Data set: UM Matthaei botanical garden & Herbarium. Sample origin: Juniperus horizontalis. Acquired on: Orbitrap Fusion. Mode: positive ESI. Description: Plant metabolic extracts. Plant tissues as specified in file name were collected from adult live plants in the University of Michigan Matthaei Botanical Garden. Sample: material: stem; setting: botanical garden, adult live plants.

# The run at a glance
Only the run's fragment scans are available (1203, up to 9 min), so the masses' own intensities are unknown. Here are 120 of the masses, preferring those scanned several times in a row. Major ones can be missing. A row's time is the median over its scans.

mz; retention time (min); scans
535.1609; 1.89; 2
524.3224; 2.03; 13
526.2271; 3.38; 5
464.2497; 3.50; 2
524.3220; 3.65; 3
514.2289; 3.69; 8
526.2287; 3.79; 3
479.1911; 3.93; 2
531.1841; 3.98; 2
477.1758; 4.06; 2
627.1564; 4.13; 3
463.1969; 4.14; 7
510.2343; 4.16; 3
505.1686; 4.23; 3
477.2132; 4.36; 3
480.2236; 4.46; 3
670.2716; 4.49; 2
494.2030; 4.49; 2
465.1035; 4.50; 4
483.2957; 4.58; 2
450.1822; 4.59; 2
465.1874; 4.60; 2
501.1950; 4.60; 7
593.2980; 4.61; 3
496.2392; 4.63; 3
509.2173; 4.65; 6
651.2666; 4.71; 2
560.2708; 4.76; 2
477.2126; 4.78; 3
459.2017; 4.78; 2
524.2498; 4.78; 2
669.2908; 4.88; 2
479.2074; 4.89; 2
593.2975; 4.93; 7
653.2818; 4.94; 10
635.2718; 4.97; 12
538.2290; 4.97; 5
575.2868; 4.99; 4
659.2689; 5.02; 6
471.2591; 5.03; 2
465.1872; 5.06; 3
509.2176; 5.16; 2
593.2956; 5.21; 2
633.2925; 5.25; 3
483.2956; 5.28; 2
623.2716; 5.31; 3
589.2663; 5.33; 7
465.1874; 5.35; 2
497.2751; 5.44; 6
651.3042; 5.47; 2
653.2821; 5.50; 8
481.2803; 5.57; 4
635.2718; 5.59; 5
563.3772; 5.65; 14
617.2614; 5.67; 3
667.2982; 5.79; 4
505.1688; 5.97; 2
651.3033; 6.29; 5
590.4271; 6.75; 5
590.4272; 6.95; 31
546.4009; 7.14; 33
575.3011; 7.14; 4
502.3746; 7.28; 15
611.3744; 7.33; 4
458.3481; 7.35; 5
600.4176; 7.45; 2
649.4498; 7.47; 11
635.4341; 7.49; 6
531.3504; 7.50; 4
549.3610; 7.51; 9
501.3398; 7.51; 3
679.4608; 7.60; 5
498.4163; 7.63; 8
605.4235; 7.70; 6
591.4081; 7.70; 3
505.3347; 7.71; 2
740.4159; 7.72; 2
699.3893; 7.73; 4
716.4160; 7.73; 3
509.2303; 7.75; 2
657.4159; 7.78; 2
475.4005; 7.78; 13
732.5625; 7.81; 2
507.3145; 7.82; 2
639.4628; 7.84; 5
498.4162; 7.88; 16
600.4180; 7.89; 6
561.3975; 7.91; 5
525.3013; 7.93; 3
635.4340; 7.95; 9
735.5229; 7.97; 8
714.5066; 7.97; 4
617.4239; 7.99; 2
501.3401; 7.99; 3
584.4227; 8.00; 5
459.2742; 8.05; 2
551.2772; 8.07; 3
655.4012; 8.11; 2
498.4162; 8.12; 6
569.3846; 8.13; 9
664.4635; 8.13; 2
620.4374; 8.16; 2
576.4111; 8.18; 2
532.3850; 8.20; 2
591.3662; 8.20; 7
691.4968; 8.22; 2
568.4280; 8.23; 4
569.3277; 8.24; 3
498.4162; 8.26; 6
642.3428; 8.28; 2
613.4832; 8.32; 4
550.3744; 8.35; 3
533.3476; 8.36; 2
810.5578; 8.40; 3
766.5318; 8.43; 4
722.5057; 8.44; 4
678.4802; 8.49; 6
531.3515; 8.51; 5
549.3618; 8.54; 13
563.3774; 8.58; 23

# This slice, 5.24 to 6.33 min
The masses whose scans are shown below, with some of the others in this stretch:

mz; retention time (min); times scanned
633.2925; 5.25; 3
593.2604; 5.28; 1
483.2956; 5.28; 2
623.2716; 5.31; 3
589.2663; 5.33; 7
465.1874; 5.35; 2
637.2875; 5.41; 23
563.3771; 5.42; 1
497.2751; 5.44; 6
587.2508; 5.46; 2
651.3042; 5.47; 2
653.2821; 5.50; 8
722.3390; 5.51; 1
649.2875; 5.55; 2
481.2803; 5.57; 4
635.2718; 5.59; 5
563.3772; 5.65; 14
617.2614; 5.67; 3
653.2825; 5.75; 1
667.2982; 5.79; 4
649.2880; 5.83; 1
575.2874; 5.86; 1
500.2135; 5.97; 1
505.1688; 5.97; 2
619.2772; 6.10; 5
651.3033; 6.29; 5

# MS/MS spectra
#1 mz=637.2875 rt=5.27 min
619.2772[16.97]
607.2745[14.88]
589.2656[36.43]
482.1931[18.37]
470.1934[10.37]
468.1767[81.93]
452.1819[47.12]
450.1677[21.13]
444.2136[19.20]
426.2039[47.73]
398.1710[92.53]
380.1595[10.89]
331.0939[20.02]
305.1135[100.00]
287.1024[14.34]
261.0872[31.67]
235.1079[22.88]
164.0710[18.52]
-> Neutral losses: H2O to 619.2772. Formula candidates: C33H41N4O9+ 0.15. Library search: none.

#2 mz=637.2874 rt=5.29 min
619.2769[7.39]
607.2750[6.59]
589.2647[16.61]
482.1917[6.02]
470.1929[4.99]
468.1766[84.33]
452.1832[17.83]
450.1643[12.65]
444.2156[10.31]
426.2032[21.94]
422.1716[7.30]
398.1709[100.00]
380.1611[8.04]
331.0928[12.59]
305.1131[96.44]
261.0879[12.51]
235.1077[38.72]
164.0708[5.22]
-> Best ion formula, uncertain: C32H45O13+. This scan alone may not settle the call. Much of the strong signal is not assigned to this ion.

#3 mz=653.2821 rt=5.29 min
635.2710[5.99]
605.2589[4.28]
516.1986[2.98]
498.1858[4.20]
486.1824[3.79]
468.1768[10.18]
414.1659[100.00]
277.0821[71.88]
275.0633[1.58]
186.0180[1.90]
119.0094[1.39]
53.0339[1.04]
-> Likely formula C32H44O14 ([M+H]+, ion C32H45O14+). This scan alone may not settle the call. Estimated probability 0.75.
Annotated peaks: 414.1659 = C23H26O7+•; 605.2589 = C31H41O12+ loss of CH4O2; 635.2710 = C32H43O13+ loss of H2O

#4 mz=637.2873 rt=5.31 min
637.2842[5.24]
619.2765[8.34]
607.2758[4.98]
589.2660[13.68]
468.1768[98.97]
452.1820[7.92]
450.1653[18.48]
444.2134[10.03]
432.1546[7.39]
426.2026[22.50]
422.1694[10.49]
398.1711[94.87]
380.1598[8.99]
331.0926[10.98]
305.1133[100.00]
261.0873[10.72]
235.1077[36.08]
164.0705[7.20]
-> Best ion formula, uncertain: C32H45O13+. This scan alone may not settle the call. Much of the strong signal is not assigned to this ion.

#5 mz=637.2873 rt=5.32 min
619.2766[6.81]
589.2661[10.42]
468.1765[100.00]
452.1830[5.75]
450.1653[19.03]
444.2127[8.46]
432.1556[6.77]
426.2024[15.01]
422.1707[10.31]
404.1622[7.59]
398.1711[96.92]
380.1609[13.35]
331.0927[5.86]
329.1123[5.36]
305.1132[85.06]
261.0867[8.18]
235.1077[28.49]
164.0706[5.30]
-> Best ion formula, uncertain: C32H45O13+. This scan alone may not settle the call. Much of the strong signal is not assigned to this ion.

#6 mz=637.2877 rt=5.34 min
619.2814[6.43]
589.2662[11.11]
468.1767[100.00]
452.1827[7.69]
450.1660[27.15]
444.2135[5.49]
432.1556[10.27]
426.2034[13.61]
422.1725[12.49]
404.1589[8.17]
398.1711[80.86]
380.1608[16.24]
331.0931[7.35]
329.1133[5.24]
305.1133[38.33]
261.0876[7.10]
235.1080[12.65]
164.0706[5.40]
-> Best ion formula, uncertain: C32H45O13+. This scan alone may not settle the call. Much of the strong signal is not assigned to this ion.

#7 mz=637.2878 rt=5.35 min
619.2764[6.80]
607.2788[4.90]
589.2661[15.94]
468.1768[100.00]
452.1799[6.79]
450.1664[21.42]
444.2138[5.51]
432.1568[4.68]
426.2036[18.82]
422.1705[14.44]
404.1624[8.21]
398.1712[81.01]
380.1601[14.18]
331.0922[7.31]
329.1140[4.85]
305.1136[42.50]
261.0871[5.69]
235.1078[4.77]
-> Best ion formula, uncertain: C32H45O13+. This scan alone may not settle the call. Much of the strong signal is not assigned to this ion.

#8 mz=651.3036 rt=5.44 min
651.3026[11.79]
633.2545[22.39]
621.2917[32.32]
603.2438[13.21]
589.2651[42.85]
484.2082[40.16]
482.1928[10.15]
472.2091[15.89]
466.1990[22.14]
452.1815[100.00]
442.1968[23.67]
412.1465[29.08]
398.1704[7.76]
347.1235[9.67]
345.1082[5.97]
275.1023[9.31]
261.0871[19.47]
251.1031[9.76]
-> Best ion formula, uncertain: C33H47O13+. This scan alone may not settle the call. Much of the strong signal is not assigned to this ion.

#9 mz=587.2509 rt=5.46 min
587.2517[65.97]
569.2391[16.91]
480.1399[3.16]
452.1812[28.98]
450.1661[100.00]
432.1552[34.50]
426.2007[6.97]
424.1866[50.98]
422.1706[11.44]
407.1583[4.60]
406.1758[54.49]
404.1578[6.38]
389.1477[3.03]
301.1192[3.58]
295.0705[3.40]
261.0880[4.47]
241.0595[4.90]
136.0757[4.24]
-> Likely formula C31H38O11 ([M+H]+, ion C31H39O11+). This scan alone may not settle the call. Estimated probability 0.76.
Annotated peaks: 406.1758 = C25H26O5+•; 422.1706 = C25H26O6+•; 424.1866 = C25H28O6+•; 450.1661 = C26H26O7+•; 452.1812 = C26H28O7+•; 569.2391 = C31H37O10+ loss of H2O; 587.2517 = C31H39O11+ precursor

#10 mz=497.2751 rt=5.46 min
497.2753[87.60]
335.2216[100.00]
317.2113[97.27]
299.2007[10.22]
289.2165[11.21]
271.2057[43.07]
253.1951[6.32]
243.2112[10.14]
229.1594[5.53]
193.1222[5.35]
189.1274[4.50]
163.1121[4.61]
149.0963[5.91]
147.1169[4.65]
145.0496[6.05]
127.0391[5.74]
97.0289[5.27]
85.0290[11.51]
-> Best ion formula, uncertain: C26H41O9+. Estimated probability 0.82.
Annotated peaks: 85.0290 = C4H5O2+; 97.0289 = C5H5O2+; 127.0391 = C6H7O3+; 145.0496 = C6H9O4+; 147.1169 = C11H15+; 149.0963 = C10H13O+; 163.1121 = C11H15O+; 189.1274 = C13H17O+; 193.1222 = C12H17O2+; 229.1594 = C16H21O+; 243.2112 = C18H27+; 253.1951 = C19H25+; 271.2057 = C19H27O+; 289.2165 = C19H29O2+; 299.2007 = C20H27O2+; 317.2113 = C20H29O3+; 335.2216 = C20H31O4+; 497.2753 = C26H41O9+ precursor

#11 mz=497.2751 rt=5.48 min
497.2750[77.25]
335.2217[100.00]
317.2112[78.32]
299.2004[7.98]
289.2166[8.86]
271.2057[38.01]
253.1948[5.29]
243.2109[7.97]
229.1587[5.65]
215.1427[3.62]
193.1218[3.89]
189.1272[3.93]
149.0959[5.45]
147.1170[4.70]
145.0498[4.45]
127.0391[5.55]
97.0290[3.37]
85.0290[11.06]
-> Best ion formula, uncertain: C26H41O9+. Estimated probability 0.82.
Annotated peaks: 85.0290 = C4H5O2+; 127.0391 = C6H7O3+; 145.0498 = C6H9O4+; 147.1170 = C11H15+; 149.0959 = C10H13O+; 229.1587 = C16H21O+; 243.2109 = C18H27+; 253.1948 = C19H25+; 271.2057 = C19H27O+; 289.2166 = C19H29O2+; 299.2004 = C20H27O2+; 317.2112 = C20H29O3+; 335.2217 = C20H31O4+; 497.2750 = C26H41O9+ precursor

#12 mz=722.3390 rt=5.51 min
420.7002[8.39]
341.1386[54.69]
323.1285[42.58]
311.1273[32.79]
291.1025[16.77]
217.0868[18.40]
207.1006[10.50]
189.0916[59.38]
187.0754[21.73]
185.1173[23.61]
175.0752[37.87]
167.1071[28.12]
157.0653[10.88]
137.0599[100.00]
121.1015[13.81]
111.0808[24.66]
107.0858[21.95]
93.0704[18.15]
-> Formula candidates: C36H52NO14+ 0.57. Top candidate: [M+NH4]+ of C36H48O14. Under C36H52NO14+: assigned product ions: 341.1386 C20H21O5+, 323.1285 C20H19O4+, 311.1273 C19H19O4+, 291.1025 C19H15O3+, 217.0868 C13H13O3+, 189.0916 C12H13O2+, 187.0754 C12H11O2+, 185.1173 C10H17O3+, 175.0752 C11H11O2+, 167.1071 C10H15O2+, 157.0653 C11H9O+, 137.0599 C8H9O2+, 121.1015 C9H13+, 111.0808 C7H11O+, 107.0858 C8H11+, 93.0704 C7H9+. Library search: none.

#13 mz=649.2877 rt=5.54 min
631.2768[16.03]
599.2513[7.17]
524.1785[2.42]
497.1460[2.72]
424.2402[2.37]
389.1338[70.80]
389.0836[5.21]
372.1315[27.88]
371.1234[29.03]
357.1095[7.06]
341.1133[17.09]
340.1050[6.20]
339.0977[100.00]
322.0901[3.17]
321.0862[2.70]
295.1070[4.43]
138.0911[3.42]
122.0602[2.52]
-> Best ion formula, uncertain: C34H41N4O9+. Estimated probability 0.65.
Annotated peaks: 295.1070 = C17H15N2O3+; 339.0977 = C18H15N2O5+; 341.1133 = C18H17N2O5+; 357.1095 = C18H17N2O6+; 371.1234 = C19H19N2O6+; 372.1315 = C19H20N2O6+•; 389.1338 = C19H21N2O7+; 599.2513 = C33H35N4O7+; 631.2768 = C34H39N4O8+ loss of H2O

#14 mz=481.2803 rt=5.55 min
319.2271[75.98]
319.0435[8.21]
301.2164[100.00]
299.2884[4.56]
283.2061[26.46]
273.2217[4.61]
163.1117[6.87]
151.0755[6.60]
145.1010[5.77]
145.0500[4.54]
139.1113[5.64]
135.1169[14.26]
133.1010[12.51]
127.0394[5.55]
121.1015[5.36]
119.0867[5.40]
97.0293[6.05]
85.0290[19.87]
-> Composition C26H41O8+; not identified further. Estimated probability 0.94.
Annotated peaks: 85.0290 = C4H5O2+; 97.0293 = C5H5O2+; 121.1015 = C9H13+; 127.0394 = C6H7O3+; 133.1010 = C10H13+; 135.1169 = C10H15+; 139.1113 = C9H15O+; 145.0500 = C6H9O4+; 145.1010 = C11H13+; 151.0755 = C9H11O2+; 163.1117 = C11H15O+; 273.2217 = C19H29O+; 283.2061 = C20H27O+; 301.2164 = C20H29O2+; 319.2271 = C20H31O3+

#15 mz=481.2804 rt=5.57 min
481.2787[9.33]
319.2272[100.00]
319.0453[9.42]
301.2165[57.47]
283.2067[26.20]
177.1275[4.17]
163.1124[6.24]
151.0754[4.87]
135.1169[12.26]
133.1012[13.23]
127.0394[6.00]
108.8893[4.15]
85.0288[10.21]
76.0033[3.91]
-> Composition C26H41O8+; not identified further. Estimated probability 0.94.
Annotated peaks: 85.0288 = C4H5O2+; 127.0394 = C6H7O3+; 133.1012 = C10H13+; 135.1169 = C10H15+; 151.0754 = C9H11O2+; 163.1124 = C11H15O+; 177.1275 = C12H17O+; 283.2067 = C20H27O+; 301.2165 = C20H29O2+; 319.2272 = C20H31O3+; 481.2787 = C26H41O8+ precursor

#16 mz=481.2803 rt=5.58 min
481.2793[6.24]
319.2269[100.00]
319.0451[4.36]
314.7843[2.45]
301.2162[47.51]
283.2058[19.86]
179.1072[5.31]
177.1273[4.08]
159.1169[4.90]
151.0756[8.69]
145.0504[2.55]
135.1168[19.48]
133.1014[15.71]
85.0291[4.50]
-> Composition C26H41O8+; not identified further. Estimated probability 0.94.
Annotated peaks: 85.0291 = C4H5O2+; 133.1014 = C10H13+; 135.1168 = C10H15+; 151.0756 = C9H11O2+; 159.1169 = C12H15+; 177.1273 = C12H17O+; 179.1072 = C11H15O2+; 283.2058 = C20H27O+; 301.2162 = C20H29O2+; 319.2269 = C20H31O3+; 481.2793 = C26H41O8+ precursor

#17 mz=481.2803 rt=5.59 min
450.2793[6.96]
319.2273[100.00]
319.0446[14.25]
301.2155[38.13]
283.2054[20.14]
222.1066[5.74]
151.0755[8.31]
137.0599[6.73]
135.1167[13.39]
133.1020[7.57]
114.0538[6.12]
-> Composition C26H41O8+; not identified further. Estimated probability 0.94.
Annotated peaks: 133.1020 = C10H13+; 135.1167 = C10H15+; 137.0599 = C8H9O2+; 151.0755 = C9H11O2+; 283.2054 = C20H27O+; 301.2155 = C20H29O2+; 319.2273 = C20H31O3+

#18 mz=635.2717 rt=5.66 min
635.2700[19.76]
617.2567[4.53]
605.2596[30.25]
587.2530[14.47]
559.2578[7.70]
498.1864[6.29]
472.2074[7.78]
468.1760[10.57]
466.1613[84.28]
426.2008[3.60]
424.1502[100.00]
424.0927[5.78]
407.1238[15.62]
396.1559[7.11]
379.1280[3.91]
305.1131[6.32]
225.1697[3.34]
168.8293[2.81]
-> Best ion formula, uncertain: C33H39N4O9+. This scan alone may not settle the call. Estimated probability 0.69.
Annotated peaks: 305.1131 = C15H17N2O5+; 396.1559 = C21H22N3O5+; 407.1238 = C22H19N2O6+; 424.1502 = C22H22N3O6+; 466.1613 = C24H24N3O7+; 468.1760 = C24H26N3O7+; 472.2074 = C24H30N3O7+; 498.1864 = C25H28N3O8+; 559.2578 = C31H35N4O6+ loss of C2H4O3; 587.2530 = C32H35N4O7+ loss of CH4O2; 605.2596 = C32H37N4O8+ loss of CH2O; 635.2700 = C33H39N4O9+ precursor

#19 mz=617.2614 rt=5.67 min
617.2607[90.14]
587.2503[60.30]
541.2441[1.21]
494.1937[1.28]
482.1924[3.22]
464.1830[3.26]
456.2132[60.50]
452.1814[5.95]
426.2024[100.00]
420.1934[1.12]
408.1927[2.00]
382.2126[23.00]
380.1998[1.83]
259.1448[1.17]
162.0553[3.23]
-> Likely formula C32H40O12 ([M+H]+, ion C32H41O12+). This scan alone may not settle the call. Estimated probability 0.80.
Annotated peaks: 382.2126 = C24H30O4+•; 426.2024 = C25H30O6+•; 456.2132 = C26H32O7+•; 587.2503 = C31H39O11+ loss of CH2O; 617.2607 = C32H41O12+ precursor

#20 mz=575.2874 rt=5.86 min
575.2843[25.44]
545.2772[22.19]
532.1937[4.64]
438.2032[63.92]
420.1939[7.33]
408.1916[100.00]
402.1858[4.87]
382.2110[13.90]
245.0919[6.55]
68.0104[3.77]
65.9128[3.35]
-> Best ion formula, uncertain: C32H39N4O6+. Estimated probability 0.63.
Annotated peaks: 245.0919 = C13H13N2O3+; 402.1858 = C29H24NO+; 408.1916 = C23H26N3O4+; 438.2032 = C24H28N3O5+; 545.2772 = C31H37N4O5+ loss of CH2O; 575.2843 = C32H39N4O6+ precursor

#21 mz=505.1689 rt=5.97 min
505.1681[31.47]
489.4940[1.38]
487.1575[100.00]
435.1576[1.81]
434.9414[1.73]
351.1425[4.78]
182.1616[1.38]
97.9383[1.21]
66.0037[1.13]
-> Best ion formula, uncertain: C23H30NaO11+. Estimated probability 0.55.
Annotated peaks: 487.1575 = C23H28NaO10+ loss of H2O; 505.1681 = C23H30NaO11+ precursor

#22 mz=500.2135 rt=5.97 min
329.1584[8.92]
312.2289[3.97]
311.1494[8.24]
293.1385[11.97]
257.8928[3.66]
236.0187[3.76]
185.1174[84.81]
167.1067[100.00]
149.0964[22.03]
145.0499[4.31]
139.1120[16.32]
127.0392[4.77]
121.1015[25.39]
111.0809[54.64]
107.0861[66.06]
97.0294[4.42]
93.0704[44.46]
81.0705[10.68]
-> Best ion formula, uncertain: C23H34NO11+. Estimated probability 0.79.
Annotated peaks: 81.0705 = C6H9+; 93.0704 = C7H9+; 97.0294 = C5H5O2+; 107.0861 = C8H11+; 111.0809 = C7H11O+; 121.1015 = C9H13+; 127.0392 = C6H7O3+; 139.1120 = C9H15O+; 145.0499 = C6H9O4+; 149.0964 = C10H13O+; 167.1067 = C10H15O2+; 185.1174 = C10H17O3+; 293.1385 = C16H21O5+; 311.1494 = C16H23O6+; 329.1584 = C16H25O7+

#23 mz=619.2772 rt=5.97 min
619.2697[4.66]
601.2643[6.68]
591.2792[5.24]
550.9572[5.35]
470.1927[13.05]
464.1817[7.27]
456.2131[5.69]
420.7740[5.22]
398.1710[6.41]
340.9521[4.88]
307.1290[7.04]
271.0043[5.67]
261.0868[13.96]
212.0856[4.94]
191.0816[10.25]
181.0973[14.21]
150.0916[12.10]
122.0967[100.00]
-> Likely formula C33H38N4O8 ([M+H]+, ion C33H39N4O8+). Estimated probability 0.74.
Annotated peaks: 122.0967 = C8H12N+; 150.0916 = C9H12NO+; 181.0973 = C9H13N2O2+; 191.0816 = C10H11N2O2+; 261.0868 = C13H13N2O4+; 307.1290 = C15H19N2O5+; 398.1710 = C21H24N3O5+; 456.2131 = C24H30N3O6+; 464.1817 = C25H26N3O6+; 470.1927 = C24H28N3O7+; 591.2792 = C32H39N4O7+ loss of CO; 601.2643 = C33H37N4O7+ loss of H2O; 619.2697 = C33H39N4O8+ precursor

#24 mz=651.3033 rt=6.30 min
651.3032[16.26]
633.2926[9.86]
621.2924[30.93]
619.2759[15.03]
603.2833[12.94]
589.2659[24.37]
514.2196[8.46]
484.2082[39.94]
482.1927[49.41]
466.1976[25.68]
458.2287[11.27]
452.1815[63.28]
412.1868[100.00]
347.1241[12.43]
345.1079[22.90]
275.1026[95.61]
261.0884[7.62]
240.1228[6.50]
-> Likely formula C34H42N4O9 ([M+H]+, ion C34H43N4O9+). Estimated probability 0.77.
Annotated peaks: 240.1228 = C12H18NO4+; 261.0884 = C13H13N2O4+; 275.1026 = C14H15N2O4+; 345.1079 = C17H17N2O6+; 347.1241 = C17H19N2O6+; 412.1868 = C22H26N3O5+; 452.1815 = C24H26N3O6+; 458.2287 = C24H32N3O6+; 466.1976 = C25H28N3O6+; 482.1927 = C25H28N3O7+; 484.2082 = C25H30N3O7+; 514.2196 = C26H32N3O8+; 589.2659 = C32H37N4O7+ loss of C2H6O2; 603.2833 = C33H39N4O7+ loss of CH4O2; 619.2759 = C33H39N4O8+ loss of CH4O; 621.2924 = C33H41N4O8+ loss of CH2O; 633.2926 = C34H41N4O8+ loss of H2O; 651.3032 = C34H43N4O9+ precursor

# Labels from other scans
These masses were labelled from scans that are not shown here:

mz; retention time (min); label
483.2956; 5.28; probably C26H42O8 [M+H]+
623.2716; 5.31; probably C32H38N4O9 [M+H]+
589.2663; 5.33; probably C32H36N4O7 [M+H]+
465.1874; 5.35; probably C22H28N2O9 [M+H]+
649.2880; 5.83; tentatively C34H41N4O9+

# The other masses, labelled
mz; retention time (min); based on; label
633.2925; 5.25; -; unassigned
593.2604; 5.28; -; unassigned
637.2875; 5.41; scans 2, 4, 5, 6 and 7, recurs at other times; tentatively C32H45O13+ (the spectrum may be mixed) (perhaps background, or a peak's tail)
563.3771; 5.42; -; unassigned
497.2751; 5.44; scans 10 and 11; tentatively C26H41O9+
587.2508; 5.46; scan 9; probably C31H38O11 [M+H]+
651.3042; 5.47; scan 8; tentatively C33H47O13+ (the spectrum may be mixed)
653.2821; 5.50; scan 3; probably C32H44O14 [M+H]+
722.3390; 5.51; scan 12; unassigned
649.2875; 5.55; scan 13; tentatively C34H41N4O9+
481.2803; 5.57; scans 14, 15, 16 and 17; C26H41O8+
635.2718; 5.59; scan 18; tentatively C33H39N4O9+
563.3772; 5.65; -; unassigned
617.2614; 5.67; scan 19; probably C32H40O12 [M+H]+
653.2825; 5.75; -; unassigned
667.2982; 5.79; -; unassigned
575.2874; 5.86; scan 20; tentatively C32H39N4O6+
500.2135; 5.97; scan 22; tentatively C23H34NO11+
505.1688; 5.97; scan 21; tentatively C23H30NaO11+
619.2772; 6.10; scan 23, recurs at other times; probably C33H38N4O8 [M+H]+ (perhaps background, or a peak's tail)
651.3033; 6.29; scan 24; probably C34H42N4O9 [M+H]+